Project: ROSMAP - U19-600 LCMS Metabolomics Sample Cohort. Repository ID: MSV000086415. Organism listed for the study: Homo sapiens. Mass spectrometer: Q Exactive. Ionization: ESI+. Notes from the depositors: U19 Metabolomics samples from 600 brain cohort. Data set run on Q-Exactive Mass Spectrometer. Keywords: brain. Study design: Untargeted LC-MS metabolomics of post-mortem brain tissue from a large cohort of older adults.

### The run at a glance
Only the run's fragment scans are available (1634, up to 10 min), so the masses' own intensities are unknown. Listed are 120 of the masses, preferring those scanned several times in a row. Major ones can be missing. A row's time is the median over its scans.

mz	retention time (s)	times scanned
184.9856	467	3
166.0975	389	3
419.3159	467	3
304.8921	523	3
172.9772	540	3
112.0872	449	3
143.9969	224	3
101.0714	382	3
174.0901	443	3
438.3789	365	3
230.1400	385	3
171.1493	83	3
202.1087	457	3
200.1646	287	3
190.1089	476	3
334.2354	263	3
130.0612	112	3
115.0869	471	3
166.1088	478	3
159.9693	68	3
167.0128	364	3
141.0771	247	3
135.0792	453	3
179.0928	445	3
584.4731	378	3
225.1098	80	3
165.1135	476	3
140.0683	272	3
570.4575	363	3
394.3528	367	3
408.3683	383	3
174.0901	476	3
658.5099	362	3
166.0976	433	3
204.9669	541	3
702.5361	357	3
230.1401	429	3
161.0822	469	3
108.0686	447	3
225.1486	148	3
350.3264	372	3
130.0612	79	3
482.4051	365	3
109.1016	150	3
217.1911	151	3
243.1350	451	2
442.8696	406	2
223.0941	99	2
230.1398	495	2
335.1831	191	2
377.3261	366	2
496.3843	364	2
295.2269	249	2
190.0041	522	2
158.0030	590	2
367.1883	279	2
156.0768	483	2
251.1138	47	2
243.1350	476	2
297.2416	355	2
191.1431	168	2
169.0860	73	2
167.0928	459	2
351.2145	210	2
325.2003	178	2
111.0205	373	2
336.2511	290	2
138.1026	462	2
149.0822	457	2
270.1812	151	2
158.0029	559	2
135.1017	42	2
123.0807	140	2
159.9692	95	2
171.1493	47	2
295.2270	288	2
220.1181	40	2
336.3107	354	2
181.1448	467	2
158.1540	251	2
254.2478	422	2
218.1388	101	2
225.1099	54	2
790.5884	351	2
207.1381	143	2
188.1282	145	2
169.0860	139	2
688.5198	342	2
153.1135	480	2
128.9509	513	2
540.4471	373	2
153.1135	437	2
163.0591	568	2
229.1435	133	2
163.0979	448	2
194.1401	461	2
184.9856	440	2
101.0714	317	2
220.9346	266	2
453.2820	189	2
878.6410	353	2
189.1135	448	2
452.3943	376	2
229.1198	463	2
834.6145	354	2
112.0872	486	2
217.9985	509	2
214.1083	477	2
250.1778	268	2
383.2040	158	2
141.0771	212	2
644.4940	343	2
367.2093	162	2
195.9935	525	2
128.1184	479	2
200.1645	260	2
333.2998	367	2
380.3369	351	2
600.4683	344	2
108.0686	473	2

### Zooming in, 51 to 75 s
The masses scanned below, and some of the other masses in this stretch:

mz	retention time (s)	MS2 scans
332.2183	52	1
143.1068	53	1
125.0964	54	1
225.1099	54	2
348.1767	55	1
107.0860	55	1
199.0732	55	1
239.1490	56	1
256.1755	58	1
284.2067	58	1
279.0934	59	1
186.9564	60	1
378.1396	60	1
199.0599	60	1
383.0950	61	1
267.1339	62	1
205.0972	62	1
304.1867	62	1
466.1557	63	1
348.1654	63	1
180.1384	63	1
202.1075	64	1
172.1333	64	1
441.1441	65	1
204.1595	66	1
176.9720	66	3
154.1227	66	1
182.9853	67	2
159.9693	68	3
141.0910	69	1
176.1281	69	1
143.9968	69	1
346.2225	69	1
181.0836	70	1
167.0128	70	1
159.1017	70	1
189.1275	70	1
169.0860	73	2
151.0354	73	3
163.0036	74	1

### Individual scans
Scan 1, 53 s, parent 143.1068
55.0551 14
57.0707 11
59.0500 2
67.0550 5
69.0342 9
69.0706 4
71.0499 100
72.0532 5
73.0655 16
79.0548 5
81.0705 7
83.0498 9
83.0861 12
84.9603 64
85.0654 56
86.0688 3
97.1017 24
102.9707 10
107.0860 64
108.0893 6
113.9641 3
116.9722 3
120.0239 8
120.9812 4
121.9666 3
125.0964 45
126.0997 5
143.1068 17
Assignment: C8H15O2+; most likely C8H14O2 as [M+H]+. No structure assigned.
Fragment ions:
143.1068 C8H15O2+ (precursor)
125.0964 C8H13O+ (H2O lost)
107.0860 C8H11+ (2 H2O lost)
97.1017 C7H13+ (CH2O2 lost)
85.0654 C5H9O+ (C3H6O lost)
83.0861 C6H11+ (C2H4O2 lost)
83.0498 C5H7O+ (C3H8O lost)
81.0705 C6H9+ (C2H6O2 lost)
79.0548 C6H7+
73.0655 C4H9O+ (C4H6O lost)
71.0499 C4H7O+ (C4H8O lost)
69.0706 C5H9+ (C3H6O2 lost)
69.0342 C4H5O+ (C4H10O lost)
67.0550 C5H7+ (C3H8O2 lost)
57.0707 C4H9+ (C4H6O2 lost)
55.0551 C4H7+ (C4H8O2 lost)

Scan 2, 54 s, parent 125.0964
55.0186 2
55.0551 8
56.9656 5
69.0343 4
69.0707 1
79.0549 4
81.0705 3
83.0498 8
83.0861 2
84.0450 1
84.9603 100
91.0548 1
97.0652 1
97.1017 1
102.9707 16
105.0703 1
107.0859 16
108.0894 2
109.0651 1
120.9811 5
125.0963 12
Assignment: Comes out with scan 1, and the two masses fit one molecule, C8H14O2, as [M+H]+ there and [M+H-H2O]+ here. That would make the ion C8H13O+.

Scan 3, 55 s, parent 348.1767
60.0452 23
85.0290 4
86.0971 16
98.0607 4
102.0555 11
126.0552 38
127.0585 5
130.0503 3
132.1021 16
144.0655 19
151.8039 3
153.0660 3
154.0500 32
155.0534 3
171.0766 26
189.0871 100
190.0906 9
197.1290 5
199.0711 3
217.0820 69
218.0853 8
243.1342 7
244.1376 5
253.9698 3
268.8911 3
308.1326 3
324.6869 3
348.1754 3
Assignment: C14H26N3O7+; most likely C14H25N3O7 as [M+H]+. No structure assigned.
Fragment ions:
348.1754 C14H26N3O7+ (precursor)
243.1342 C11H19N2O4+ (C3H7NO3 lost)
217.0820 C8H13N2O5+ (C6H13NO2 lost)
197.1290 C10H17N2O2+ (C4H9NO5 lost)
189.0871 C7H13N2O4+ (C7H13NO3 lost)
171.0766 C7H11N2O3+ (C7H15NO4 lost)
154.0500 C7H8NO3+ (C7H18N2O4 lost)
144.0655 C6H10NO3+
132.1021 C6H14NO2+
126.0552 C6H8NO2+
102.0555 C4H8NO2+
98.0607 C5H8NO+
86.0971 C5H12N+
60.0452 C2H6NO+
Possible structures for C14H25N3O7 [M+H]+ (probability):
0.24 Ser-Glu-Leu, CC(C)CC(NC(=O)C(CCC(=O)O)NC(=O)C(N)CO)C(=O)O
0.07 Ser-Glu-Ile, CCC(C)C(NC(=O)C(CCC(=O)O)NC(=O)C(N)CO)C(=O)O
0.69 none of these

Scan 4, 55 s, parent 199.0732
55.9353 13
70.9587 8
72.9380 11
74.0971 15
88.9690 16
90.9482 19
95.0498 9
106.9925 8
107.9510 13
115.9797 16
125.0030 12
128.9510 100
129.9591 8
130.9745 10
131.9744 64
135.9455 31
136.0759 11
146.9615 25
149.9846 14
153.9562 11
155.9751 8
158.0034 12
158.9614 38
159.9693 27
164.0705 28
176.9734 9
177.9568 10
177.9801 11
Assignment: Probably not a sample metabolite as such: calcium adduct ion, CaC5H16N2O2Na+.

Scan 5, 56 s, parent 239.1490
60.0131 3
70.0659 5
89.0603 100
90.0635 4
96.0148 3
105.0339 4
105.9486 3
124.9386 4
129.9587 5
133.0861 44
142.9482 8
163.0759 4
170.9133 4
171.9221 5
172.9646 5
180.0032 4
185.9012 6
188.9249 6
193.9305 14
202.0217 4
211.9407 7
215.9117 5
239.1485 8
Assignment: Ion formula probably C10H23O6+. May be an in-source fragment.
Fragment ions:
239.1485 C10H23O6+ (precursor)
133.0861 C6H13O3+ (C4H10O3 lost)
105.0339 C7H5O+
89.0603 C4H9O2+ (C6H14O4 lost)

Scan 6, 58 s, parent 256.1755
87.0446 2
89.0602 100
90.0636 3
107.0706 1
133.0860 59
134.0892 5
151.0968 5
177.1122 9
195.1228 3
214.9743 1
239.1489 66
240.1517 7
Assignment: C10H22O6, seen as [M+NH4]+; assigned to pentaethylene glycol, OCCOCCOCCOCCOCCO. Class: Organooxygen compounds.
Fragment ions:
239.1489 C10H23O6+ (NH3 lost)
177.1122 C8H17O4+
151.0968 C6H15O4+ (C4H11NO2 lost)
133.0860 C6H13O3+
89.0602 C4H9O2+
Possible structures for C10H22O6 [M+NH4]+ (probability):
0.91 pentaethylene glycol, OCCOCCOCCOCCOCCO
0.09 none of these

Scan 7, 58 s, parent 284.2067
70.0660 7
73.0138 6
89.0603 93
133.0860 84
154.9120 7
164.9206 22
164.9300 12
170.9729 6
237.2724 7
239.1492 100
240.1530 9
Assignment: [M+NH4]+ of C12H26O6; best candidate, uncertain: 3,6,9,12,15-Pentaoxaheptadecan-1-ol, CCOCCOCCOCCOCCOCCO. Class: Organooxygen compounds.
Fragment ions:
239.1492 C10H23O6+ (C2H7N lost)
133.0860 C6H13O3+
89.0603 C4H9O2+
Possible structures for C12H26O6 [M+NH4]+ (probability):
0.52 3,6,9,12,15-Pentaoxaheptadecan-1-ol, CCOCCOCCOCCOCCOCCO
0.48 none of these

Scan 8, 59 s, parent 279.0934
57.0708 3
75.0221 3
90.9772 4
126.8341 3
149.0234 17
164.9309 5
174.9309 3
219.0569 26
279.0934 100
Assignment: Composition C18H16OP+; not identified further.

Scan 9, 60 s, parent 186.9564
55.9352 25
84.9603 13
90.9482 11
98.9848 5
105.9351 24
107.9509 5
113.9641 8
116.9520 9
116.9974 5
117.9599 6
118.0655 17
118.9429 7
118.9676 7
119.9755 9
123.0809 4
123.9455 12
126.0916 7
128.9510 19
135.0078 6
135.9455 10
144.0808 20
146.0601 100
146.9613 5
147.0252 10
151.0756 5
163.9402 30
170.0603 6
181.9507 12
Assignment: Reads as inorganic or metal-containing ion.

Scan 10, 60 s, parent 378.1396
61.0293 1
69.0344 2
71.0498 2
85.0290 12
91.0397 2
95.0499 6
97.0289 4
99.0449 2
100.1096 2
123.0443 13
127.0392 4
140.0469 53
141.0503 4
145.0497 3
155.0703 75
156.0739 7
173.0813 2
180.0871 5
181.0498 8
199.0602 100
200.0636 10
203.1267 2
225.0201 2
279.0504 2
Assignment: [M+NH4]+ of C15H20O10: Glucosyringic acid, COc1cc(C(=O)O)cc(OC)c1OC1OC(CO)C(O)C(O)C1O, or an isomer much like it. Class: Tannins.
Fragment ions:
199.0602 C9H11O5+ (C6H13NO5 lost)
181.0498 C9H9O4+ (C6H15NO6 lost)
180.0871 C6H14NO5+ (C9H10O5 lost)
155.0703 C8H11O3+
140.0469 C7H8O3+•
123.0443 C7H7O2+
95.0499 C6H7O+
85.0290 C4H5O2+
Possible structures for C15H20O10 [M+NH4]+ (probability):
0.40 Glucosyringic acid, COc1cc(C(=O)O)cc(OC)c1OC1OC(CO)C(O)C(O)C1O
0.12 Benzoic acid + 1O, 2MeO, O-Hex, COc1cc(C(=O)OC2OC(CO)C(O)C(O)C2O)cc(OC)c1O
0.48 none of these

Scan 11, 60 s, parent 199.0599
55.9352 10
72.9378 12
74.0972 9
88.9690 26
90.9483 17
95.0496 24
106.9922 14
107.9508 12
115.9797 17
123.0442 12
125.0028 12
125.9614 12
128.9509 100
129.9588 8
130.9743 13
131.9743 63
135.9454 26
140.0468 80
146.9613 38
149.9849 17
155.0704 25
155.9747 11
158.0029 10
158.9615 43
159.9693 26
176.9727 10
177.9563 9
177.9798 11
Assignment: C9H11O5+; most likely C9H10O5 as [M+H]+. No structure assigned. Much of the strong signal is not assigned to this ion.

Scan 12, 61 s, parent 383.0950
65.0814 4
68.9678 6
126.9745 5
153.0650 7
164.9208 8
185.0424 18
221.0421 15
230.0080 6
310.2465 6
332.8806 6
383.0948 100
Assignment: Elutes with scan 10, and the two masses fit one molecule, C15H20O10, as [M+NH4]+ there and [M+Na]+ here. So this ion is probably C15H20NaO10+.

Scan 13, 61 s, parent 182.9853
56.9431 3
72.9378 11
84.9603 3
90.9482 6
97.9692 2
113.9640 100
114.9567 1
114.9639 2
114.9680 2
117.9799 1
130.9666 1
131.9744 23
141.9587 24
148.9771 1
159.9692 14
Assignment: Reads as inorganic or metal-containing ion.

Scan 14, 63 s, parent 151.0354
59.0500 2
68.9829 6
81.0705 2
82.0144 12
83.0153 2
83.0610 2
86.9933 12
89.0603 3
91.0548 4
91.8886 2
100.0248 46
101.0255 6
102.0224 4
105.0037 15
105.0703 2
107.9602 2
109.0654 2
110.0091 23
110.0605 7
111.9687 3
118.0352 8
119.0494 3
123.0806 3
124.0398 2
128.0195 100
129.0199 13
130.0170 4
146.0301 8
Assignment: Probably not a sample metabolite as such: magnesium adduct ion, MgC5H7N2O2+.

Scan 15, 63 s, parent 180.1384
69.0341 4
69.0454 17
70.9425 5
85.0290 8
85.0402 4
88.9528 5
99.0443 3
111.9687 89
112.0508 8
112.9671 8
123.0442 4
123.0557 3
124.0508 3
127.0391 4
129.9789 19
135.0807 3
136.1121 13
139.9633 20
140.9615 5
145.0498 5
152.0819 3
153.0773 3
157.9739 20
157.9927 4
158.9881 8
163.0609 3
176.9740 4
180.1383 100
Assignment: Ion formula probably C11H18NO+. This spectrum alone may not be enough to confirm it. Much of the strong signal is not assigned to this ion.

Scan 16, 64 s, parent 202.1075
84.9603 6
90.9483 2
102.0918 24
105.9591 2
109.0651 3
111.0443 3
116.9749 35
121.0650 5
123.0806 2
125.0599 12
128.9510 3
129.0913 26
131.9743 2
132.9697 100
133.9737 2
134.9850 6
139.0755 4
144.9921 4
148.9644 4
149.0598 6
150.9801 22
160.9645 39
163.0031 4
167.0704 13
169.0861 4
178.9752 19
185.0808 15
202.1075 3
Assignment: Composition C9H16NO4+; not identified further. Much of the strong signal is not assigned to this ion.

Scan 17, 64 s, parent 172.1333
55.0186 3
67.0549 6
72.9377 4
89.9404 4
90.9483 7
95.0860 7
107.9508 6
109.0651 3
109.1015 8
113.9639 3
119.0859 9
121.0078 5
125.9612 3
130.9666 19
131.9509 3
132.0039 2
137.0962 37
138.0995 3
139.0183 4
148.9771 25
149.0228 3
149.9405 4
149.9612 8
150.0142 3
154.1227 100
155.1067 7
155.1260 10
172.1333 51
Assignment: [M+H]+ of C9H17NO2; probably gabapentin, NCC1(CC(=O)O)CCCCC1 or a near isomer.
Fragment ions:
172.1333 C9H18NO2+ (precursor)
155.1067 C9H15O2+ (NH3 lost)
154.1227 C9H16NO+ (H2O lost)
137.0962 C9H13O+ (H2O + NH3 lost)
119.0859 C9H11+ (2 H2O + NH3 lost)
109.1015 C8H13+ (CH5NO2 lost)
95.0860 C7H11+ (C2H7NO2 lost)
67.0549 C5H7+ (C4H11NO2 lost)
Possible structures for C9H17NO2 [M+H]+ (probability):
0.41 gabapentin, NCC1(CC(=O)O)CCCCC1
0.59 none of these

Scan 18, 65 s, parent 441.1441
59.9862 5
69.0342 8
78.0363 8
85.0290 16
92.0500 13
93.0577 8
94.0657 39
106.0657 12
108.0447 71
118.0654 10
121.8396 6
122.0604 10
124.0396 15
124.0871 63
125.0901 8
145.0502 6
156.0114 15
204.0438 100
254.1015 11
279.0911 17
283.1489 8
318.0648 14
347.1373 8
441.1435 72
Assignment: Likely Cc1cc(C)nc(NS(=O)(=O)c2ccc(NC3OC(CO)C(O)C(O)C3O)cc2)n1 (C18H24N4O7S, [M+H]+). Class: Benzene and substituted derivatives.
Fragment ions:
441.1435 C18H25N4O7S+ (precursor)
318.0648 C12H16NO7S+ (C6H9N3 lost)
283.1489 C14H23N2O2S+ (C4H2N2O5 lost)
204.0438 C6H10N3O3S+
156.0114 C6H6NO2S+
145.0502 C6H9O4+
124.0871 C6H10N3+
124.0396 C6H6NO2+
122.0604 C7H8NO+
118.0654 C8H8N+
108.0447 C6H6NO+
106.0657 C7H8N+
94.0657 C6H8N+
92.0500 C6H6N+
85.0290 C4H5O2+
69.0342 C4H5O+
Possible structures for C18H24N4O7S [M+H]+ (probability):
0.72 Cc1cc(C)nc(NS(=O)(=O)c2ccc(NC3OC(CO)C(O)C(O)C3O)cc2)n1
0.28 none of these

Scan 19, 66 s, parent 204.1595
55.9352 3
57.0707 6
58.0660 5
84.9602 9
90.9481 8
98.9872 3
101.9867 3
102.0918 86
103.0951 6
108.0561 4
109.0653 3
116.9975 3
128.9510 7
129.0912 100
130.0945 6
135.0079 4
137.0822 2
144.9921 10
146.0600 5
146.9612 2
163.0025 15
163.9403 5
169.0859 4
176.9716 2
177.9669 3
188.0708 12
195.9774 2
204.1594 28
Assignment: Ion formula probably C10H22NO3+.
Fragment ions:
204.1594 C10H22NO3+ (precursor)
129.0912 C7H13O2+ (C3H9NO lost)
102.0918 C5H12NO+ (C5H10O2 lost)
58.0660 C3H8N+ (C7H14O3 lost)
57.0707 C4H9+ (C6H13NO3 lost)

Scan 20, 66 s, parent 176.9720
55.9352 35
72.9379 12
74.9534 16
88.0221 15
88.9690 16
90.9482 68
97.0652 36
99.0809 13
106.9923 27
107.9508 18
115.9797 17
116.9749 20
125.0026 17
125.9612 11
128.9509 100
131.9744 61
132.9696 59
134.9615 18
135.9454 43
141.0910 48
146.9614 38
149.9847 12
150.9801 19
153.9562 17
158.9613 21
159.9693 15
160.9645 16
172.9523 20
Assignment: Reads as inorganic or metal-containing ion.

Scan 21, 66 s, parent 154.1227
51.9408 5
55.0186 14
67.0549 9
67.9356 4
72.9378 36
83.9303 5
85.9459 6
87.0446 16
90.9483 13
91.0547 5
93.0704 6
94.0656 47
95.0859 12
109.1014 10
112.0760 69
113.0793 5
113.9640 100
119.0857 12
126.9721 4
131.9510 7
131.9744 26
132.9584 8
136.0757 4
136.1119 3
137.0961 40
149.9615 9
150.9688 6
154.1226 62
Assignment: Composition C9H16NO+; not identified further.
Fragment ions:
154.1226 C9H16NO+ (precursor)
137.0961 C9H13O+ (NH3 lost)
119.0857 C9H11+ (H2O + NH3 lost)
112.0760 C6H10NO+ (C3H6 lost)
109.1014 C8H13+ (CH3NO lost)
95.0859 C7H11+ (C2H5NO lost)
94.0656 C6H8N+ (C3H8O lost)
93.0704 C7H9+ (C2H7NO lost)
91.0547 C7H7+
67.0549 C5H7+ (C4H9NO lost)
55.0186 C3H3O+ (C6H13N lost)
Possible structures (probability):
0.07 gabapentin, NCC1(CC(=O)O)CCCCC1 as [M+H-H2O]+
0.03 6-methyl-6-propyl-1,3-dihydropyridin-2-one, CCCC1(C)C=CCC(=O)N1 as [M+H]+
0.03 Gabapentin-lactam, O=C1CC2(CCCCC2)CN1 as [M+H]+
0.87 none of these

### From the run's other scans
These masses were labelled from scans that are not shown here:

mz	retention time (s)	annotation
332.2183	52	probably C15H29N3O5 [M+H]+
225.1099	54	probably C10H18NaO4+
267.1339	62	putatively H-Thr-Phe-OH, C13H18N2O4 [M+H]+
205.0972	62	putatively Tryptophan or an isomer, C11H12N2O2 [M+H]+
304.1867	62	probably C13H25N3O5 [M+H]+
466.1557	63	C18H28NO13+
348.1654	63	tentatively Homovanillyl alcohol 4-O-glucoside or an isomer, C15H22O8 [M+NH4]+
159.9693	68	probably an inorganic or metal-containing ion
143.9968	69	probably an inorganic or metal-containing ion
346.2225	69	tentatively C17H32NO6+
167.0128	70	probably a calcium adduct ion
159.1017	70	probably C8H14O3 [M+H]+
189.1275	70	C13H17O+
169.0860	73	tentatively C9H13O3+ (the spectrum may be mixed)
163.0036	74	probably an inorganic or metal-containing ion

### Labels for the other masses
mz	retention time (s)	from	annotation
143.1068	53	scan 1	probably C8H14O2 [M+H]+
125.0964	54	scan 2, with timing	probably [M+H-H2O]+ of the molecule that gives 143.1068 (C8H14O2)
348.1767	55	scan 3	probably C14H25N3O7 [M+H]+
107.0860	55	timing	probably [M+H-2H2O]+ of the molecule that gives 143.1068 (C8H14O2)
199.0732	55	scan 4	probably a calcium adduct ion
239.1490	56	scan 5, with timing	probably [M+H]+ of the molecule that gives 256.1755 (pentaethylene glycol), usually a lab contaminant
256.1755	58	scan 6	pentaethylene glycol, C10H22O6 [M+NH4]+, usually a lab contaminant
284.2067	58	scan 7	tentatively 3,6,9,12,15-Pentaoxaheptadecan-1-ol, C12H26O6 [M+NH4]+, usually a lab contaminant
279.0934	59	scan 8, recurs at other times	probably C18H16OP+ (perhaps background, or a peak's tail)
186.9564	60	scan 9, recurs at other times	probably an inorganic or metal-containing ion (perhaps background, or a peak's tail)
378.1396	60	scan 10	Glucosyringic acid or an isomer, C15H20O10 [M+NH4]+
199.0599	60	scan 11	probably C9H10O5 [M+H]+ (the spectrum may be mixed)
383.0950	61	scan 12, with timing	probably [M+Na]+ of the molecule that gives 378.1396 (Glucosyringic acid or an isomer)
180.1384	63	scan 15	tentatively C11H18NO+ (the spectrum may be mixed)
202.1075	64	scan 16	probably C9H16NO4+ (the spectrum may be mixed)
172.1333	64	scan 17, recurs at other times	likely gabapentin or an isomer, C9H17NO2 [M+H]+ (perhaps background, or a peak's tail)
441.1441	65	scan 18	likely Cc1cc(C)nc(NS(=O)(=O)c2ccc(NC3OC(CO)C(O)C(O)C3O)cc2)n1, C18H24N4O7S [M+H]+
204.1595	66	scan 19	tentatively C10H22NO3+
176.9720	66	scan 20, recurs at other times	probably an inorganic or metal-containing ion (perhaps background, or a peak's tail)
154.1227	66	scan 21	C9H16NO+
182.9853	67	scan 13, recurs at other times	probably an inorganic or metal-containing ion (perhaps background, or a peak's tail)
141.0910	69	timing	probably [M+H-H2O]+ of the molecule that gives 159.1017 (C8H14O3)
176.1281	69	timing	probably [M+NH4]+ of the molecule that gives 159.1017 (C8H14O3)
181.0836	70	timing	probably [M+Na]+ of the molecule that gives 159.1017 (C8H14O3)
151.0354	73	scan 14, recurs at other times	probably a magnesium adduct ion (perhaps background, or a peak's tail)

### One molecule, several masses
- At 53 s, 3 masses probably come from one molecule, C8H14O2: 143.1068 [M+H]+, 125.0964 [M+H-H2O]+ and 107.0860 [M+H-2H2O]+.
- At 58 s, 2 masses probably come from one molecule, pentaethylene glycol (C10H22O6), usually a lab contaminant: 256.1755 [M+NH4]+ and 239.1490 [M+H]+.
- At 60 s, 2 masses probably come from one molecule, Glucosyringic acid or an isomer (C15H20O10): 378.1396 [M+NH4]+ and 383.0950 [M+Na]+.
- At 70 s, 4 masses probably come from one molecule, C8H14O3: 159.1017 [M+H]+, 181.0836 [M+Na]+, 176.1281 [M+NH4]+ and 141.0910 [M+H-H2O]+.